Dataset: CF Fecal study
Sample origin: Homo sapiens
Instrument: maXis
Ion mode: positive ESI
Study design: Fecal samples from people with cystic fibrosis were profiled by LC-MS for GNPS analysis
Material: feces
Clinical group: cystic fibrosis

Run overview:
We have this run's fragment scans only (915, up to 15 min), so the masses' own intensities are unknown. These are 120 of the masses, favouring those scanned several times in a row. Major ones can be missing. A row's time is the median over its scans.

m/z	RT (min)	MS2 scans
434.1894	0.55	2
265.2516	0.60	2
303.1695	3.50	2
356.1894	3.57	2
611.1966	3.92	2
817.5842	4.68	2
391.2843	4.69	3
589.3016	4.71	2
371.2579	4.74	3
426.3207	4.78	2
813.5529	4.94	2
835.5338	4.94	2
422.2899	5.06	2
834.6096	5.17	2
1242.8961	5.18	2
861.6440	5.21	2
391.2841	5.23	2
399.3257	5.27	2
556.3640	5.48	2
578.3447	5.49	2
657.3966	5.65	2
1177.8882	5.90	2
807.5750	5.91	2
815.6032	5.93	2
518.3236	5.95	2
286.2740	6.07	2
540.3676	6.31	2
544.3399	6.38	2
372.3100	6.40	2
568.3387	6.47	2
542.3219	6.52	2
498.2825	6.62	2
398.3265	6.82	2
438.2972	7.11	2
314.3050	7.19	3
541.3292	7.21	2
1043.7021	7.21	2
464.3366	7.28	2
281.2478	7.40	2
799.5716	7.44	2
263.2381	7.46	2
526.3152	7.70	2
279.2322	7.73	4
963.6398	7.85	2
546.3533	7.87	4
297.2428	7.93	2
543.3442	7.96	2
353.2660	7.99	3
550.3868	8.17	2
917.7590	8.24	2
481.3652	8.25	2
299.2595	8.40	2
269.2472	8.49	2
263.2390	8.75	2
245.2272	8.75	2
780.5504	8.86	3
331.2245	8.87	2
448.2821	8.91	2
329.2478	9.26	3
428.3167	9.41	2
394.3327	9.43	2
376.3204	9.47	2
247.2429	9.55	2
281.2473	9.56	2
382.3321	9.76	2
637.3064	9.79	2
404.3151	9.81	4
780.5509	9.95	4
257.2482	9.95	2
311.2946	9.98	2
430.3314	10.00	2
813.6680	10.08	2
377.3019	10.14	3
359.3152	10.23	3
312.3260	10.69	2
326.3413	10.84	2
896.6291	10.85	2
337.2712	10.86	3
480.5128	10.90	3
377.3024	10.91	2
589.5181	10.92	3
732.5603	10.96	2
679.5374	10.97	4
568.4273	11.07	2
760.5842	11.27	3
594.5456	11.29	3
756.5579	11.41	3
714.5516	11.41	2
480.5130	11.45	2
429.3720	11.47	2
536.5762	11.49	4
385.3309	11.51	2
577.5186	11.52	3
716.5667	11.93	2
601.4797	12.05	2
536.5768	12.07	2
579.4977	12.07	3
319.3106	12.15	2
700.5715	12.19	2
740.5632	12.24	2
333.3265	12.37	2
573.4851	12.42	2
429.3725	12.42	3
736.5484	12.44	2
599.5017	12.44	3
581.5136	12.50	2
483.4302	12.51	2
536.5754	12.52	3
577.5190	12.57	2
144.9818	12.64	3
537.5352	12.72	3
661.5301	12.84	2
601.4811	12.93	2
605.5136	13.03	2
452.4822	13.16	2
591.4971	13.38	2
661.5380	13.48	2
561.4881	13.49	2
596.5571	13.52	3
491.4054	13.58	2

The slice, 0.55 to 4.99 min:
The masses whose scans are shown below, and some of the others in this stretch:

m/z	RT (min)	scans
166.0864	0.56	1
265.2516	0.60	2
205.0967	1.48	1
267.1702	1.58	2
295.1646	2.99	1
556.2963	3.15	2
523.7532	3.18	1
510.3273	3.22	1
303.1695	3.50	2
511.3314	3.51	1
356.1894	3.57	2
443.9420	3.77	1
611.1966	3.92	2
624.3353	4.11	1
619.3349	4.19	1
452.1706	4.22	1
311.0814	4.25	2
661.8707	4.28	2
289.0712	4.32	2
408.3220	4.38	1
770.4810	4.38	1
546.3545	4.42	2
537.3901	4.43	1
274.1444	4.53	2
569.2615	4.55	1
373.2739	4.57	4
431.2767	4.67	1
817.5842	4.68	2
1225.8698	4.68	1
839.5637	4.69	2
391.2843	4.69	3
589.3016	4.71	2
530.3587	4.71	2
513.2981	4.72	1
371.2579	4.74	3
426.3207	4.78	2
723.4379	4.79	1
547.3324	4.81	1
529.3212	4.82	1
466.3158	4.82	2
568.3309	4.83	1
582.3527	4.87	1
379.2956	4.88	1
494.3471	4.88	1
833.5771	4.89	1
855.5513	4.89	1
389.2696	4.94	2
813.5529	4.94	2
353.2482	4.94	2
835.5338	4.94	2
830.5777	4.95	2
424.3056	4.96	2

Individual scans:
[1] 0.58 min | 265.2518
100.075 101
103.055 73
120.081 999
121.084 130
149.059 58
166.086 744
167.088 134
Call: No formula scored well. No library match.

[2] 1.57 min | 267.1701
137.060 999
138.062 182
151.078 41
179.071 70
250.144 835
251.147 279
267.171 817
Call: [M+H]+ of C14H22N2O3, probably COc1cc(CCC(=O)NCCCCN)ccc1O. Confidence 0.70. Class: Phenols.
Peaks:
137.060 C8H9O2+ (*Cc1ccc(O)c(OC)c1)
179.071 C10H11O3+ (*C(=O)CCc1ccc(O)c(OC)c1)
250.144 C14H20NO3+
267.171 precursor
Candidates for C14H22N2O3 [M+H]+, with the chance of each:
0.70 COc1cc(CCC(=O)NCCCCN)ccc1O
0.30 something else

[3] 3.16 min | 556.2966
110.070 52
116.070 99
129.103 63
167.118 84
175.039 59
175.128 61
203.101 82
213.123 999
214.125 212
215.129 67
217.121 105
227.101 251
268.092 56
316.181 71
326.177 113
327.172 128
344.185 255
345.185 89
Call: By mass alone: 167.118 C9H15N2O+, 129.103 C6H13N2O+, 116.070 C5H10NO2+. No formula scored well. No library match.

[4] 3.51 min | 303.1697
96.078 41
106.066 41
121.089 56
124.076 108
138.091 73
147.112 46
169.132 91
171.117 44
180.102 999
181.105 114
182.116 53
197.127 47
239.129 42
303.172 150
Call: Best ion formula, uncertain: C17H23N2O3+. Confidence 0.53.
Peaks:
124.076 C7H10NO+
138.091 C8H12NO+
147.112 C6H15N2O2+
171.117 C13H15+
180.102 C10H14NO2+
182.116 C10H16NO2+
303.172 precursor

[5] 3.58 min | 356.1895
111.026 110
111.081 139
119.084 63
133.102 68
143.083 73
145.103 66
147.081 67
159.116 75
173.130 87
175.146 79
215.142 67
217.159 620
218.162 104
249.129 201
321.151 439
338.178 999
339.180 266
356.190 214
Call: The ion is C18H30NO4S+. Confidence 0.93.
Peaks:
111.026 C6H7S+
111.081 C7H11O+
119.084 C9H11+
147.081 C10H11O+
159.116 C12H15+
215.142 C15H19O+
217.159 C15H21O+
249.129 C15H21OS+
321.151 C18H25O3S+
338.178 C18H28NO3S+
356.190 precursor

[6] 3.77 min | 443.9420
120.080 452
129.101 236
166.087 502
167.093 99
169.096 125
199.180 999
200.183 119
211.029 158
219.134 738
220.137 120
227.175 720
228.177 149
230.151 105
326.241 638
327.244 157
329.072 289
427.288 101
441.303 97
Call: By mass alone: 166.087 C9H12NO2+, 120.080 C8H10N+. Often a marker: 120.080 (phenylalanine immonium); isomers are possible. No formula scored well. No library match.

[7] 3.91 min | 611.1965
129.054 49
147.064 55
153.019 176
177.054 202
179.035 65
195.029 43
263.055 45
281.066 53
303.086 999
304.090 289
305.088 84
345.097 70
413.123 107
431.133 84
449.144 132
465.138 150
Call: [M+H]+ of C28H34O15: Neohesperidin, COc1ccc(C2CC(=O)c3c(O)cc(OC4OC(CO)C(O)C(O)C4OC4OC(C)C(O)C(O)C4O)cc3O2)cc1O, or an isomer much like it. Confidence 0.95. Class: Flavonoids.
Peaks:
129.054 C6H9O3+
153.019 C7H5O4+
177.054 C10H9O3+
195.029 C9H7O5+
263.055 C13H11O6+
281.066 C13H13O7+
303.086 C16H15O6+
305.088 C12H17O9+
345.097 C18H17O7+
413.123 C22H21O8+
431.133 C22H23O9+
449.144 C22H25O10+
465.138 C22H25O11+

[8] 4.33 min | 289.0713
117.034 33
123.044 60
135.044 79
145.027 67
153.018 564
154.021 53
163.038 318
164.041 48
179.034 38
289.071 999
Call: Eriodictyol, C15H12O6, [M+H]+, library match (level 2). SMILES O=C1CC(c2ccc(O)c(O)c2)Oc2cc(O)cc(O)c21 Ambiguous: 3-(3,4-Dihydroxyphenyl)-1-(2,4,6-trihydroxyphenyl)prop-2-en-1-one (O=C(C=Cc1ccc(O)c(O)c1)c1c(O)cc(O)cc1O) fits too. Class: Phenylpropanoids and polyketides > Flavonoids.
Peaks:
117.034 C8H5O+
123.044 C7H7O2+
135.044 C8H7O2+
145.027 C9H5O2+
153.018 C7H5O4+
163.038 C9H7O3+
179.034 C9H7O4+
289.071 precursor

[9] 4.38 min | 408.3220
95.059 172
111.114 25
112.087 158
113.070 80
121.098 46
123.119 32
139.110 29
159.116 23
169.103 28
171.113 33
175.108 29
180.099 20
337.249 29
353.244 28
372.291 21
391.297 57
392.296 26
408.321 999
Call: Best ion formula, uncertain: C23H42N3O3+. Confidence 0.56.
Peaks:
112.087 C5H10N3+
113.070 C5H9N2O+
159.116 C12H15+
171.113 C8H15N2O2+
175.108 C7H15N2O3+
337.249 C19H33N2O3+
391.297 C23H39N2O3+
408.321 precursor

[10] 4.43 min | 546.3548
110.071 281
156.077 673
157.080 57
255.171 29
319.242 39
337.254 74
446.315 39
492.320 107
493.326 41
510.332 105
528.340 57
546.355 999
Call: [M+H]+, C30H47N3O6, CC(CCC(=O)NC(Cc1c[nH]cn1)C(=O)O)C1CCC2C3C(O)CC4CC(O)CCC4(C)C3CC(O)C12C, His-CA [level 2].
Peaks:
110.071 C5H8N3+ histidine immonium
156.077 C6H10N3O2+ (*NC(Cc1c[nH]cn1)C(=O)O)
255.171 C13H23N2O3+
319.242 C24H31+
337.254 C24H33O+
446.315 C29H40N3O+
492.320 C30H42N3O3+
510.332 C30H44N3O4+
528.340 C30H46N3O5+
546.355 precursor

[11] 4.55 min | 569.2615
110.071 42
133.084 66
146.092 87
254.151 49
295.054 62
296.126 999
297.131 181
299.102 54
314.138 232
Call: Best ion formula, uncertain: C32H38N2NaO6+. Confidence 0.81.
Peaks:
254.151 C15H21NNaO+
299.102 C16H15N2O4+
314.138 C18H20NO4+

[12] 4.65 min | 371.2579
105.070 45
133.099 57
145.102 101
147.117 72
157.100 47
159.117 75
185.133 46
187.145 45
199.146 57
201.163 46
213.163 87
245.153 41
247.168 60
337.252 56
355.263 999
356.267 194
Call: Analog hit: cholic acid | CC(CCC(=O)O)C1CCC2C3C(O)CC4CC(O)CCC4(C)C3CC(O)C12C | [M+H-2H2O]+ | delta -2.0157 | -H2. Ion formula C24H35O3+. Treat the relationship as a lead only.
Peaks:
105.070 C8H9+
145.102 C11H13+
147.117 C11H15+
157.100 C12H13+
159.117 C12H15+
185.133 C14H17+
201.163 C15H21+
213.163 C16H21+
245.153 C16H21O2+
247.168 C16H23O2+

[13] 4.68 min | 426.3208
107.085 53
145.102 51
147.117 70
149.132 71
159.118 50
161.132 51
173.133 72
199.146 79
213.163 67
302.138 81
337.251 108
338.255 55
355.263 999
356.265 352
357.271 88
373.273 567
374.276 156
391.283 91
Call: [M+NH4]+ of C24H40O5: cholic acid, CC(CCC(=O)O)C1CCC2C3C(O)CC4CC(O)CCC4(C)C3CC(O)C12C, or an isomer much like it. Confidence 0.97. Class: Steroids and steroid derivatives.
Peaks:
107.085 C8H11+
145.102 C11H13+
147.117 C11H15+
149.132 C11H17+
161.132 C12H17+
173.133 C13H17+
213.163 C16H21+
337.251 C24H33O+
355.263 C24H35O2+
373.273 C24H37O3+
391.283 C24H39O4+
Candidates for C24H40O5 [M+NH4]+, with the chance of each:
0.44 cholic acid, CC(CCC(=O)O)C1CCC2C3C(O)CC4CC(O)CCC4(C)C3CC(O)C12C
0.10 Muricholic acid, CC(CCC(=O)O)C1CCC2C3C(O)C(O)C4CC(O)CCC4(C)C3CCC12C
0.07 CC(CCC(=O)O)C1C(O)CC2C3C(O)CC4CCCCC4(C)C3CC(O)C21C
0.05 CC(CCC(=O)O)C1CC(O)C2C3CCC4CC(O)CCC4(C)C3C(O)CC12C
0.04 1,3,12-Trihydroxycholan-24-oic acid, CC(CCC(=O)O)C1CCC2C3CCC4CC(O)CC(O)C4(C)C3CC(O)C12C
0.30 something else

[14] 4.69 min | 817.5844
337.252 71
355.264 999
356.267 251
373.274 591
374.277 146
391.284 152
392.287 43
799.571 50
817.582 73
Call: The ion is C48H81O10+. Confidence 1.00. Class: Steroids and steroid derivatives.
Peaks:
337.252 C24H33O+
355.264 C24H35O2+
373.274 C24H37O3+
391.284 C24H39O4+
799.571 C48H79O9+
817.582 precursor

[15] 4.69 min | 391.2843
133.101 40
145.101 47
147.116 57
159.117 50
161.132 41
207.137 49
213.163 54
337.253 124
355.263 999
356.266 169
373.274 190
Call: The ion is C24H39O4+. Confidence 1.00.
Peaks:
133.101 C10H13+
145.101 C11H13+
147.116 C11H15+
159.117 C12H15+
161.132 C12H17+
207.137 C13H19O2+
213.163 C16H21+
337.253 C24H33O+
355.263 C24H35O2+
373.274 C24H37O3+

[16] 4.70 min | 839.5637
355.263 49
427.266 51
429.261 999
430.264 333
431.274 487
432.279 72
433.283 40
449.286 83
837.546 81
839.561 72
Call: The ion is C48H80NaO10+. Confidence 0.97.
Peaks:
355.263 C24H35O2+
431.274 C33H35+
449.286 C24H42NaO6+
839.561 precursor

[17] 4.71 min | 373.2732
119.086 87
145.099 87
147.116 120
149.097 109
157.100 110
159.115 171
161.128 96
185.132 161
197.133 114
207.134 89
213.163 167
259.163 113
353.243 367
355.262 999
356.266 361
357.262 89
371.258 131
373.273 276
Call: The ion is C24H37O3+. Confidence 0.99. Class: Steroids and steroid derivatives.
Peaks:
119.086 C9H11+
149.097 C10H13O+
185.132 C14H17+
197.133 C15H17+
213.163 C16H21+
355.262 C24H35O2+
373.273 precursor

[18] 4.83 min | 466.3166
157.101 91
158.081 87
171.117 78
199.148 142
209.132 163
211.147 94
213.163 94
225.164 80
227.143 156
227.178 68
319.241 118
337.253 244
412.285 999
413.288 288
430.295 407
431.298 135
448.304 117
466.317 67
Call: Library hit: glycocholic acid; C26H43NO6; [M+H]+; OC1CC2C(C(O)CC3CC(O)CCC32C)C2CCC(C(C)CCC(=O)NCC(=O)O)C12C.
Peaks:
157.101 C12H13+
158.081 C7H12NO3+ (*C(C)CCC(=O)NCC(=O)O)
171.117 C13H15+
199.148 C15H19+
209.132 C16H17+
211.147 C16H19+
213.163 C16H21+
225.164 C17H21+
227.143 C16H19O+
227.178 C17H23+
319.241 C24H31+
337.253 C24H33O+
412.285 C26H38NO3+
430.295 C26H40NO4+
448.304 C26H42NO5+
466.317 precursor

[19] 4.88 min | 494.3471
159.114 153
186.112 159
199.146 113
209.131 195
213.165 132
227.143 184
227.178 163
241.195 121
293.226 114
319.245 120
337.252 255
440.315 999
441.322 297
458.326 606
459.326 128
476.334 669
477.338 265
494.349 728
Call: Ion C28H48NO6+, likely [M+H]+ of C28H47NO6; structure open. Confidence 0.88. Class: Steroids and steroid derivatives.
Peaks:
186.112 C9H16NO3+
227.143 C16H19O+
227.178 C17H23+
241.195 C18H25+
440.315 C28H42NO3+
441.322 C25H45O6+
458.326 C28H44NO4+
476.334 C28H46NO5+
494.349 precursor

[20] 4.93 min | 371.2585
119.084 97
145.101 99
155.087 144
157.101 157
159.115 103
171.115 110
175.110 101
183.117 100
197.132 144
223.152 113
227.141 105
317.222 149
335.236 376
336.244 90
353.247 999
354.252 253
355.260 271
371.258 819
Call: The ion is C24H35O3+. Confidence 1.00.
Peaks:
145.101 C11H13+
157.101 C12H13+
183.117 C14H15+
197.132 C15H17+
335.236 C24H31O+
353.247 C24H33O2+
371.258 precursor

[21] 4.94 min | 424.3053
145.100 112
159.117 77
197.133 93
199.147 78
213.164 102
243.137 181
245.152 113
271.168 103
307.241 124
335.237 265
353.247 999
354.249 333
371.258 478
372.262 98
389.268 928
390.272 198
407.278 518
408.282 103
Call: [M+NH4]+ of C24H38O5, probably 3-alpha-7-beta-12-keto, CC(CCC(=O)O)C1CCC2C3C(O)CC4CC(O)CCC4(C)C3CC(=O)C12C. Confidence 0.78. Class: Steroids and steroid derivatives.
Peaks:
159.117 C12H15+
197.133 C15H17+
199.147 C15H19+
213.164 C16H21+
307.241 C23H31+
335.237 C24H31O+
353.247 C24H33O2+
371.258 C24H35O3+
389.268 C24H37O4+
407.278 C24H39O5+
Candidates for C24H38O5 [M+NH4]+, with the chance of each:
0.78 3-alpha-7-beta-12-keto, CC(CCC(=O)O)C1CCC2C3C(O)CC4CC(O)CCC4(C)C3CC(=O)C12C
0.22 something else

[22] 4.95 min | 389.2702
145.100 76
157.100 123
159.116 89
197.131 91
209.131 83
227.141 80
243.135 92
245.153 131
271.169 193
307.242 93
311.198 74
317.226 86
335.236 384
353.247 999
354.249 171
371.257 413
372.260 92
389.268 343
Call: Elutes with scan 21, and together they fit one molecule, C24H38O5, as [M+NH4]+ there and [M+H-H2O]+ here. So this ion is probably C24H37O4+.
Peaks:
145.100 C11H13+
157.100 C12H13+
159.116 C12H15+
197.131 C15H17+
209.131 C16H17+
245.153 C16H21O2+
271.169 C18H23O2+
307.242 C23H31+
317.226 C24H29+
335.236 C24H31O+
353.247 C24H33O2+
371.257 C24H35O3+
389.268 precursor

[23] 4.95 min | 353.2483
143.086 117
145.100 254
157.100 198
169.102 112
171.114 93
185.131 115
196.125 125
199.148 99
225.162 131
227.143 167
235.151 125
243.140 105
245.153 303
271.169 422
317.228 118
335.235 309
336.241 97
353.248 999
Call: The ion is C24H33O2+. May be an in-source fragment. Confidence 1.00.
Peaks:
143.086 C11H11+
145.100 C11H13+
157.100 C12H13+
196.125 C15H16+•
199.148 C15H19+
227.143 C16H19O+
245.153 C16H21O2+
271.169 C18H23O2+
317.228 C24H29+
335.235 C24H31O+
353.248 precursor

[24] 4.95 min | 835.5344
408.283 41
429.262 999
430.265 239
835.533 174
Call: Appears at about the same time as scan 21, and together they fit one molecule, C24H38O5, as [M+NH4]+ there and [2M+Na]+ here. The ion is then C48H76NaO10+.

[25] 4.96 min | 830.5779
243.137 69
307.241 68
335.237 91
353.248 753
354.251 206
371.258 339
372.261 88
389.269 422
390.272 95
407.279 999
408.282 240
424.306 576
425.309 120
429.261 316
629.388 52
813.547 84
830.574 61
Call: Comes out with scan 21, and the two masses fit one molecule, C24H38O5, as [M+NH4]+ there and [2M+NH4]+ here. So this ion is probably C48H80NO10+.
Peaks:
243.137 C16H19O2+
307.241 C23H31+
335.237 C24H31O+
353.248 C24H33O2+
371.258 C24H35O3+
389.269 C24H37O4+
407.279 C24H39O5+
424.306 C24H42NO5+
429.261 C26H37O5+
813.547 C48H77O10+
830.574 precursor

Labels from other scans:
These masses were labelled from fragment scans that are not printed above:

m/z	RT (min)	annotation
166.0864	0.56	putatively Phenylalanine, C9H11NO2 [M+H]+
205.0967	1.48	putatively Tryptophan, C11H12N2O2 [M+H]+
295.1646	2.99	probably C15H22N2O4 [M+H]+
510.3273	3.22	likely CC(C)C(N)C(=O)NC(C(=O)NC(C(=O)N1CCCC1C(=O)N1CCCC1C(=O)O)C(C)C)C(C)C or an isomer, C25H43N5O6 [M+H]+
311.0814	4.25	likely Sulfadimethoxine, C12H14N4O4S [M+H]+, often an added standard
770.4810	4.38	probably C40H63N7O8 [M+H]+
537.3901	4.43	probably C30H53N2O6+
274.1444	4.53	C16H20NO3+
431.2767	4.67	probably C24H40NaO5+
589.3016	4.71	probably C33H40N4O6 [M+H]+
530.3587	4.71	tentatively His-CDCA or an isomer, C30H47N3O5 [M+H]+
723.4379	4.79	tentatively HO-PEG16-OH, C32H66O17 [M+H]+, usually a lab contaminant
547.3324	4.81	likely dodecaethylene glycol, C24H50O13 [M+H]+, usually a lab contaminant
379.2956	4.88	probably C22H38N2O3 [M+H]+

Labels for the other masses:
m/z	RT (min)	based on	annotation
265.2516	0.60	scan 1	unlabelled
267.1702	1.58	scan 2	likely COc1cc(CCC(=O)NCCCCN)ccc1O, C14H22N2O3 [M+H]+
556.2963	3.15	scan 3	unlabelled
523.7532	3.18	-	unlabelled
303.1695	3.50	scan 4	tentatively C17H23N2O3+
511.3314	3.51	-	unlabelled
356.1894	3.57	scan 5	C18H30NO4S+
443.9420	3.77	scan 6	unlabelled
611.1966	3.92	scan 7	Neohesperidin or an isomer, C28H34O15 [M+H]+
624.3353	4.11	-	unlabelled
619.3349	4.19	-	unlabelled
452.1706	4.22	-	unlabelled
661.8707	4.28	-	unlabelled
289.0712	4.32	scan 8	putatively Eriodictyol or an isomer, C15H12O6 [M+H]+
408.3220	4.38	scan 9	tentatively C23H42N3O3+
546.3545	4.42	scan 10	putatively His-CA, C30H47N3O6 [M+H]+
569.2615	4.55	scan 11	tentatively C32H38N2NaO6+
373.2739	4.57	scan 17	C24H37O3+
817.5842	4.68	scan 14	C48H81O10+
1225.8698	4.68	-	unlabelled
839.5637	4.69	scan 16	C48H80NaO10+
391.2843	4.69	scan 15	C24H39O4+
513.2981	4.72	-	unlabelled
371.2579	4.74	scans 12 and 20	C24H35O3+
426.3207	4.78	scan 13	cholic acid or an isomer, C24H40O5 [M+NH4]+
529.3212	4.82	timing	probably [M+H-H2O]+ of the molecule that gives 547.3324 (likely dodecaethylene glycol), usually a lab contaminant
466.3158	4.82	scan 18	putatively glycocholic acid, C26H43NO6 [M+H]+
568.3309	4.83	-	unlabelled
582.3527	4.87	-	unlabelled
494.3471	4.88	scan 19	probably C28H47NO6 [M+H]+
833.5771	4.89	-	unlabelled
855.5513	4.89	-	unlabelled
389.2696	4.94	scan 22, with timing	probably [M+H-H2O]+ of the molecule that gives 424.3056 (likely 3-alpha-7-beta-12-keto)
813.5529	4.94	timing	probably [2M+H]+ of the molecule that gives 424.3056 (likely 3-alpha-7-beta-12-keto)
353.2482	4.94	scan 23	C24H33O2+
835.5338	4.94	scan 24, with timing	probably [2M+Na]+ of the molecule that gives 424.3056 (likely 3-alpha-7-beta-12-keto)
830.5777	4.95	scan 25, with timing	probably [2M+NH4]+ of the molecule that gives 424.3056 (likely 3-alpha-7-beta-12-keto)
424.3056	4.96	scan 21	likely 3-alpha-7-beta-12-keto, C24H38O5 [M+NH4]+

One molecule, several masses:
- At 4.81 min, 2 masses probably come from one molecule, likely dodecaethylene glycol (C24H50O13), usually a lab contaminant: 547.3324 [M+H]+ and 529.3212 [M+H-H2O]+.
- At 4.96 min, 5 masses probably come from one molecule, likely 3-alpha-7-beta-12-keto (C24H38O5): 424.3056 [M+NH4]+, 389.2696 [M+H-H2O]+, 813.5529 [2M+H]+, 835.5338 [2M+Na]+ and 830.5777 [2M+NH4]+.